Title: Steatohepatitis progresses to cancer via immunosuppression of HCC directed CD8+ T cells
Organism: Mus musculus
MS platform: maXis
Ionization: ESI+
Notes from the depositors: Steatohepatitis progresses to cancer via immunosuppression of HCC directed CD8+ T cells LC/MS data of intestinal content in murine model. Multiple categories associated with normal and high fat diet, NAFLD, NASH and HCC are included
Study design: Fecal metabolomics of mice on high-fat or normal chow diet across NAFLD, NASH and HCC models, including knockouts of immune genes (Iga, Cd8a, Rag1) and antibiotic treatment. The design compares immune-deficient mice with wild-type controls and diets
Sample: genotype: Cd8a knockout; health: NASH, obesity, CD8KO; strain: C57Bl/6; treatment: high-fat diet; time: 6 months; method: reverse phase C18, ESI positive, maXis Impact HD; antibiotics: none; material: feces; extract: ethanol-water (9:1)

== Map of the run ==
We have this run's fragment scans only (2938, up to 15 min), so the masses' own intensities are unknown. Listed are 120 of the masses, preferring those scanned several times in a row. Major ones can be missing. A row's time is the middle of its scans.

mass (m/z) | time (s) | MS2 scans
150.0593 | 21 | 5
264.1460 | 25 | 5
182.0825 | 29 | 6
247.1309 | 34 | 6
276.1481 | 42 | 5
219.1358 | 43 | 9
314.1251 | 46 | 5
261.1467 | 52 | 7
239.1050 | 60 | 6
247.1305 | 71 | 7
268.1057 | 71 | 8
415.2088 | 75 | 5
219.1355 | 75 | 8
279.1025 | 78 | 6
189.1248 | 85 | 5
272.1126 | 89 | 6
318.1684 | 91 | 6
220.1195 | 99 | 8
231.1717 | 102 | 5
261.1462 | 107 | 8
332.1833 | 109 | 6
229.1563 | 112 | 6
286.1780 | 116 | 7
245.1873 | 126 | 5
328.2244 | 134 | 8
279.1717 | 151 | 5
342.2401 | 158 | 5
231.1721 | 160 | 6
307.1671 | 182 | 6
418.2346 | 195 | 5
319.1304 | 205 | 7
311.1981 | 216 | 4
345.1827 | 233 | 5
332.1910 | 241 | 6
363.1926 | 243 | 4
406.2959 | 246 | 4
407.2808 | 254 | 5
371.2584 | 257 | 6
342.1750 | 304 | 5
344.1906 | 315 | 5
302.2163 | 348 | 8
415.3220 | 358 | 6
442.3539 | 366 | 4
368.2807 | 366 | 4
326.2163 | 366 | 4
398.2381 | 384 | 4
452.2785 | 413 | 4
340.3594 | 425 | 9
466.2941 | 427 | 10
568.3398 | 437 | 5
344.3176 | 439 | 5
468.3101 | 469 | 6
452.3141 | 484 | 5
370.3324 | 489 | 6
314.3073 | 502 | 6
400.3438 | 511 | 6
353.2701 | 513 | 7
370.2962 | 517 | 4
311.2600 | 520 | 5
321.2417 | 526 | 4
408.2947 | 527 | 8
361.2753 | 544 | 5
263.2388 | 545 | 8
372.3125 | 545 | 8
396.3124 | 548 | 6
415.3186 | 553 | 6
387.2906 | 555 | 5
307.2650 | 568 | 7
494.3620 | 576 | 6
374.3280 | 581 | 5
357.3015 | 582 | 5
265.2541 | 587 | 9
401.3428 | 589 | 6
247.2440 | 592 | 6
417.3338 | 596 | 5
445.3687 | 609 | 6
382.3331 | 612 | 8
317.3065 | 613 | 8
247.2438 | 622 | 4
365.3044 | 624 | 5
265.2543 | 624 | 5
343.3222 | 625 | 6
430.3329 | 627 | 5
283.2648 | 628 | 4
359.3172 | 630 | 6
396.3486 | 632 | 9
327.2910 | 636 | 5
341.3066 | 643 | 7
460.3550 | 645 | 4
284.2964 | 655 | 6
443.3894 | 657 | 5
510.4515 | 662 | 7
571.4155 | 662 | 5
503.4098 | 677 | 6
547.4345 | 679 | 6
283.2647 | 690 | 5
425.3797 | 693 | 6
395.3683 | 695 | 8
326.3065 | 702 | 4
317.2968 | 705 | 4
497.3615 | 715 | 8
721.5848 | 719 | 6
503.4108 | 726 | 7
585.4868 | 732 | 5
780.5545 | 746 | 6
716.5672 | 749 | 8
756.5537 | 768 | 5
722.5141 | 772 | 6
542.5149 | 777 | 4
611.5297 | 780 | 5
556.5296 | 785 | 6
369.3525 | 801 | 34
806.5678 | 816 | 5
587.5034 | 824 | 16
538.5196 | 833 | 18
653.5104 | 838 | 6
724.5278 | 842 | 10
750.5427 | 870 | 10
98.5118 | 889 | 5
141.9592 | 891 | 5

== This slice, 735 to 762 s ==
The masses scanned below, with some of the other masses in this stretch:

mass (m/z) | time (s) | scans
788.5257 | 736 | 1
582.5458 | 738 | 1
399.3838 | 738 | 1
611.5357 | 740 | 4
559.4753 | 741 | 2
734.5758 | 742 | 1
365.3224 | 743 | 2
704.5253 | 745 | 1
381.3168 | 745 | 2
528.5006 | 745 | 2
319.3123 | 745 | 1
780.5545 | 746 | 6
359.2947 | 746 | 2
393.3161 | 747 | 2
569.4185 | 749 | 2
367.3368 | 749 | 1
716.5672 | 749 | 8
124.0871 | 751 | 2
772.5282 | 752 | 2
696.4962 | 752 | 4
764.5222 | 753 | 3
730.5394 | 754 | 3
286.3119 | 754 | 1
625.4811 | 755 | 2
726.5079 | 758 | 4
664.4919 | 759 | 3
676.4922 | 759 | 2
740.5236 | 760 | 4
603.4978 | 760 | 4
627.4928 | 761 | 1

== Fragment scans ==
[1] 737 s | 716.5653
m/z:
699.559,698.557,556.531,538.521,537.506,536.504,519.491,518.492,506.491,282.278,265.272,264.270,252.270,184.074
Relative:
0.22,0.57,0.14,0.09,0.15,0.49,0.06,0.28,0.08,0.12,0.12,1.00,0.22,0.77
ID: Level 3: C40H77NO9 | [M+H]+ | HexCer 34:1;O3 or isomer. Sum composition; the individual chains are not resolved. (hexosylceramide).
Peaks:
  518.492 = C34H64NO2+
  506.491 = C33H64NO2+
  282.278 = C18H36NO+
  264.270 = C18H34N+
  252.270 = C17H34N+

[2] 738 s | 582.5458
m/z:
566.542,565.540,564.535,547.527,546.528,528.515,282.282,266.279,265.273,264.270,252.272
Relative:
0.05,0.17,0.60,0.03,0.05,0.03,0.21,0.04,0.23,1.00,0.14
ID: C36H72NO4+; most likely C36H71NO4 as [M+H]+. No structure assigned. Likely class: Sphingolipids.
Peaks:
  564.535 = C36H70NO3+ (loss of H2O)
  546.528 = C36H68NO2+ (loss of 2 H2O)
  282.282 = C18H36NO+
  264.270 = C18H34N+

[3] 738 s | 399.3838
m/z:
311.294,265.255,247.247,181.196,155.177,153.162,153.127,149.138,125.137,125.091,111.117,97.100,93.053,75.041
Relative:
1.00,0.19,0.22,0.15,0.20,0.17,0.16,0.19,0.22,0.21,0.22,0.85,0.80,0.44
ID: Ion formula probably C25H51O3+. Some main peaks are unassigned, so the spectrum may be mixed.

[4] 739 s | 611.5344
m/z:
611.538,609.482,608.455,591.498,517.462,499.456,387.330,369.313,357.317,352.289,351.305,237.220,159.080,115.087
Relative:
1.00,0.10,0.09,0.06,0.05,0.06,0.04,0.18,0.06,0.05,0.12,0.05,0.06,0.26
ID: [M+H]+ of C36H70N2O5; probably NAOrn 15:0/16:0, CCCCCCCCCCCCCCC(=O)OC(CCCCCCCC)CCCCCCC(=O)NC(CCCN)C(=O)O or a near isomer. Likely class: Carboxylic acids and derivatives.
Peaks:
  611.538 = C36H71N2O5+ precursor
  499.456 = C34H59O2+
  369.313 = C21H41N2O3+
  237.220 = C16H29O+
  159.080 = C11H11O+
  115.087 = C5H11N2O+
Possible structures for C36H70N2O5 [M+H]+ (probability):
  NAOrn 15:0/16:0, CCCCCCCCCCCCCCC(=O)OC(CCCCCCCC)CCCCCCC(=O)NC(CCCN)C(=O)O 0.14
  5-amino-2-(9-decanoyloxyhenicosanoylamino)pentanoic acid, CCCCCCCCCCCCC(CCCCCCCC(=O)NC(CCCN)C(=O)O)OC(=O)CCCCCCCCC 0.04
  none of these 0.82

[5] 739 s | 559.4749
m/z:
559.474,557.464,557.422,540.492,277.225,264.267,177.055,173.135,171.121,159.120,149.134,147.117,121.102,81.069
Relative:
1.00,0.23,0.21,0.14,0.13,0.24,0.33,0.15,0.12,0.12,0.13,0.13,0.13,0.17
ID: Ion formula probably C36H63O4+. This scan alone may not settle the call.

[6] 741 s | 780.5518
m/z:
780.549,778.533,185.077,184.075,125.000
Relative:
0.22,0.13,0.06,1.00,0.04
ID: [M+H]+ of PC 36:5, C44H78NO8P (rule-based lipid annotation).

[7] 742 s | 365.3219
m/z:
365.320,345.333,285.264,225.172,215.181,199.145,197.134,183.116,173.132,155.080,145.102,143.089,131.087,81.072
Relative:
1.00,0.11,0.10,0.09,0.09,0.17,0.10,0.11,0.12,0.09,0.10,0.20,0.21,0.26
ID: Ion formula probably C27H41+.

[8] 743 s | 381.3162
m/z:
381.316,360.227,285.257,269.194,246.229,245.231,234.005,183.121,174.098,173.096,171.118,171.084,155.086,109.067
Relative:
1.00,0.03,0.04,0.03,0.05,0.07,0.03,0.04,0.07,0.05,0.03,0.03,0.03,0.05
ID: Ion formula probably C27H41O+.

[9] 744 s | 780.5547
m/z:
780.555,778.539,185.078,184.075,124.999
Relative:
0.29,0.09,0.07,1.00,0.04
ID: PC 36:5, C44H78NO8P, [M+H]+; phosphatidylcholine by its class-specific fragments.
Peaks:
  780.555 = C44H79NO8P+ precursor
  184.075 = C5H15NO4P+

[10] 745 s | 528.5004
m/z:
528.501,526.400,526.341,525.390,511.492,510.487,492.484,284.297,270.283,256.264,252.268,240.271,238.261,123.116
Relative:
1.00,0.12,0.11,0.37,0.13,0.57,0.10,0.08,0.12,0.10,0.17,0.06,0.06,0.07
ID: A weak lead: Cer 32:0;O3, C32H65NO4, [M+H]+.
Peaks:
  528.501 = C32H66NO4+ precursor
  510.487 = C32H64NO3+ (loss of H2O)
  284.297 = C18H38NO+
  256.264 = C16H34NO+
  252.268 = C17H34N+
  240.271 = C16H34N+
  123.116 = C9H15+

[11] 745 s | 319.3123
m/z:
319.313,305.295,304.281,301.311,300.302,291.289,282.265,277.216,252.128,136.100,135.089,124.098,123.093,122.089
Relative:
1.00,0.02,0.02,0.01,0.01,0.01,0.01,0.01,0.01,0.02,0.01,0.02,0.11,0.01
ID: Composition C21H39N2+; not identified further.
Peaks:
  319.313 = C21H39N2+ precursor
  305.295 = C20H37N2+ (loss of CH2)
  136.100 = C8H12N2+•
  123.093 = C7H11N2+

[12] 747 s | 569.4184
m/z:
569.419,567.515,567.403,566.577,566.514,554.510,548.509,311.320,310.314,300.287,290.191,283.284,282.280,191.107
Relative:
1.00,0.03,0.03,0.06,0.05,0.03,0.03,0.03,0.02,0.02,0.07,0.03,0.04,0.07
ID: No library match. No formula scored well.

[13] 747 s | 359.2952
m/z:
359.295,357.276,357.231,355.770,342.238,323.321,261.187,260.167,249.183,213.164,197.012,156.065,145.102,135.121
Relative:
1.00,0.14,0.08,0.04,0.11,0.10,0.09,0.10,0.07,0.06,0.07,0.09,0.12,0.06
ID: Ion formula probably C24H39O2+.

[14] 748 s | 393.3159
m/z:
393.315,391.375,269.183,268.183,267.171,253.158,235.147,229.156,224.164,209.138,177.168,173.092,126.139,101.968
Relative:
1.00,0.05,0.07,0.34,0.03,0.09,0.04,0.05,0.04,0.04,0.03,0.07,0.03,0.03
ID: Ion formula probably C28H41O+. This scan alone may not settle the call.
Peaks:
  393.315 = C28H41O+ precursor
  268.183 = C19H24O+•
  253.158 = C18H21O+
  235.147 = C18H19+
Possible structures for C28H40O [M+H]+ (probability):
  Ergosta-4,6,8(14),22-tetraen-3-one, CC(C)C(C)C=CC(C)C1CCC2=C3C=CC4=CC(=O)CCC4(C)C3CCC21C 0.29
  none of these 0.71

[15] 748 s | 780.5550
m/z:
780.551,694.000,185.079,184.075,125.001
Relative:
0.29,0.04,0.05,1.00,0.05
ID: phosphatidylcholine; PC 36:5; C44H78NO8P; [M+H]+.

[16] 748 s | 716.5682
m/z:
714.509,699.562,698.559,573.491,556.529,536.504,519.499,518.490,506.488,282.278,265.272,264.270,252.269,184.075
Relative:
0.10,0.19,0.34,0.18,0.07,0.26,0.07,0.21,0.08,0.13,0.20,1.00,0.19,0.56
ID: [M+H]+ of C40H77NO9. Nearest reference: HexCer 34:1;O3; the fit is partial. Belongs to hexosylceramide.
Peaks:
  518.490 = C34H64NO2+
  282.278 = C18H36NO+
  264.270 = C18H34N+
  252.269 = C17H34N+

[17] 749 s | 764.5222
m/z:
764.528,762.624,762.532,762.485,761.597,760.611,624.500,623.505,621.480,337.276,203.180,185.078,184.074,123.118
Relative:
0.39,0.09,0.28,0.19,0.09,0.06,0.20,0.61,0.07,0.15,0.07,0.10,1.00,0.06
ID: Composition C43H75NO8P+; not identified further. Likely class: Glycerophospholipids.
Peaks:
  764.528 = C43H75NO8P+ precursor
  623.505 = C41H67O4+
  337.276 = C21H37O3+
  203.180 = C15H23+
  184.074 = C5H15NO4P+

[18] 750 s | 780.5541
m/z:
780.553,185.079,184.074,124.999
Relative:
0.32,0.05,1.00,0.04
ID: [M+H]+ of PC 36:5, C44H78NO8P (rule-based lipid annotation).
Peaks:
  780.553 = C44H79NO8P+ precursor
  184.074 = C5H15NO4P+

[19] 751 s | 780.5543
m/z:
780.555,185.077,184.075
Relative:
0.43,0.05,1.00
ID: phosphatidylcholine; PC 36:5; C44H78NO8P; [M+H]+.
Peaks:
  780.555 = C44H79NO8P+ precursor
  184.075 = C5H15NO4P+

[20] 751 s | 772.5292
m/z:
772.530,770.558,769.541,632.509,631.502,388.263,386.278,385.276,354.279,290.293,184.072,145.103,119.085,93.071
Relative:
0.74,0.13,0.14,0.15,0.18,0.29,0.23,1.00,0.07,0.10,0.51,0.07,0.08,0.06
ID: Composition C45H75NO7P+; not identified further. Likely class: Glycerophospholipids.
Peaks:
  772.530 = C45H75NO7P+ precursor
  385.276 = C25H37O3+
  184.072 = C5H15NO4P+
  145.103 = C11H13+
  119.085 = C9H11+
  93.071 = C7H9+

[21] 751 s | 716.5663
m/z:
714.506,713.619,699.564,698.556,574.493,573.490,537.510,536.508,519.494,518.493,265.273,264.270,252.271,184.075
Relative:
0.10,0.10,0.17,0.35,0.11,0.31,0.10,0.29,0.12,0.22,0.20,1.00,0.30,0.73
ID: C40H77NO9, [M+H]+: HexCer 34:1;O3 or an isomer (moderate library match). Class: hexosylceramide.
Peaks:
  698.556 = C40H76NO8+ (loss of H2O)
  536.508 = C34H66NO3+
  264.270 = C18H34N+
  252.271 = C17H34N+
  184.075 = C12H10NO+

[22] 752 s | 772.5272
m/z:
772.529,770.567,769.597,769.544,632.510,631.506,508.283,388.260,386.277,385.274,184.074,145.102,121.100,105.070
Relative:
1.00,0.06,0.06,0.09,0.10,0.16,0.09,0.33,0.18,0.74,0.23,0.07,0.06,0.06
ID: Composition C45H75NO7P+; not identified further. Likely class: Glycerophospholipids.
Peaks:
  772.529 = C45H75NO7P+ precursor
  508.283 = C27H43NO6P+
  388.260 = C20H39NO4P+
  184.074 = C5H15NO4P+
  145.102 = C11H13+
  121.100 = C9H13+
  105.070 = C8H9+

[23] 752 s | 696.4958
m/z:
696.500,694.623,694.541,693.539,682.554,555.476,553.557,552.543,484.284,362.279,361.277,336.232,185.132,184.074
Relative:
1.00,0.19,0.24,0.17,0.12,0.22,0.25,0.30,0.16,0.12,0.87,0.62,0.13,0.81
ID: Composition C39H71NO7P+; not identified further. Likely class: Glycerophospholipids.
Peaks:
  696.500 = C39H71NO7P+ precursor
  555.476 = C37H63O3+
  484.284 = C25H43NO6P+
  185.132 = C14H17+
  184.074 = C5H15NO4P+

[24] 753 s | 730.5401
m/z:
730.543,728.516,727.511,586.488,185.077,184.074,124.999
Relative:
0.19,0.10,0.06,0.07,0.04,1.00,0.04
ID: phosphatidylcholine; PC 32:2; C40H76NO8P; [M+H]+.
Peaks:
  730.543 = C40H77NO8P+ precursor
  184.074 = C5H15NO4P+

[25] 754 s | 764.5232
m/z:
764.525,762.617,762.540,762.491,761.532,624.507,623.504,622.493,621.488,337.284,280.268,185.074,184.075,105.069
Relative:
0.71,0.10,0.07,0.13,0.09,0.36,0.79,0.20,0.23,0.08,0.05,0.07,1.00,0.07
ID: Composition C43H75NO8P+; not identified further. Likely class: Glycerophospholipids.
Peaks:
  764.525 = C43H75NO8P+ precursor
  623.504 = C41H67O4+
  105.069 = C8H9+

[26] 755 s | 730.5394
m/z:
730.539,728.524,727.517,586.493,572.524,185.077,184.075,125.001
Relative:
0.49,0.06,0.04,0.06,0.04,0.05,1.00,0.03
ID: [M+H]+ of PC 32:2, C40H76NO8P (rule-based lipid annotation).
Peaks:
  730.539 = C40H77NO8P+ precursor
  586.493 = C34H69NO4P+

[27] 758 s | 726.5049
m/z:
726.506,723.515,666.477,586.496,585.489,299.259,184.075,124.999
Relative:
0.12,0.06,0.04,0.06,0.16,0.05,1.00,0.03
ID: Composition C40H73NO8P+; not identified further. Likely class: Glycerophospholipids.
Peaks:
  726.506 = C40H73NO8P+ precursor
  586.496 = C34H69NO4P+
  585.489 = C38H65O4+
  299.259 = C18H35O3+

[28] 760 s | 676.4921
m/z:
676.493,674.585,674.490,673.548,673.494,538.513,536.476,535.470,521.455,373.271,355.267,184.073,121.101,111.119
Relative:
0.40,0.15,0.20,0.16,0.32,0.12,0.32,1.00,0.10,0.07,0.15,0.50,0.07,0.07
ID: Composition C36H71NO8P+; not identified further. Likely class: Glycerophospholipids.
Peaks:
  535.470 = C34H63O4+
  521.455 = C33H61O4+
  184.073 = C5H15NO4P+
  121.101 = C9H13+

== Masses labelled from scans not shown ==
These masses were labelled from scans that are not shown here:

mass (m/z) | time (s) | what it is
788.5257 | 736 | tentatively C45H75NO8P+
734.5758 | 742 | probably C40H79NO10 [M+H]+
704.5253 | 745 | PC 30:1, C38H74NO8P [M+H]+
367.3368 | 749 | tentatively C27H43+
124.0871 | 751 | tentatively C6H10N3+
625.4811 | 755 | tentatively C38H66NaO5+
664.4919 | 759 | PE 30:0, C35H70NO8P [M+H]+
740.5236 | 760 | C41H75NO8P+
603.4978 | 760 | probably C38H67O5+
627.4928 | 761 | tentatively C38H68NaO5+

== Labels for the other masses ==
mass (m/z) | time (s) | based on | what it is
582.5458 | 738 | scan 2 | probably C36H71NO4 [M+H]+
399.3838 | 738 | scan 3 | tentatively C25H51O3+ (the spectrum may be mixed)
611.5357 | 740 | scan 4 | likely NAOrn 15:0/16:0 or an isomer, C36H70N2O5 [M+H]+
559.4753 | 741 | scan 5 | tentatively C36H63O4+
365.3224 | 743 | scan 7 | tentatively C27H41+
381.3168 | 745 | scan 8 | tentatively C27H41O+
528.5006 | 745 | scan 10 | tentatively Cer 32:0;O3, C32H65NO4 [M+H]+
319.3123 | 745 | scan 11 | C21H39N2+
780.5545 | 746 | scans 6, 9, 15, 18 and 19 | PC 36:5, C44H78NO8P [M+H]+
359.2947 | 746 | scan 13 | tentatively C24H39O2+
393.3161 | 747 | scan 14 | tentatively C28H41O+
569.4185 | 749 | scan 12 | unassigned
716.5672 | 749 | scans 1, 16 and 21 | tentatively HexCer 34:1;O3 or an isomer, C40H77NO9 [M+H]+
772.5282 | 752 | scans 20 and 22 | C45H75NO7P+
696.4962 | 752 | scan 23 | C39H71NO7P+
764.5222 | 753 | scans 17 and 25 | C43H75NO8P+
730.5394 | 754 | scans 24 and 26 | PC 32:2, C40H76NO8P [M+H]+
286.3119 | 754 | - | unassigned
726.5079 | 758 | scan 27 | C40H73NO8P+
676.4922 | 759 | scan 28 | C36H71NO8P+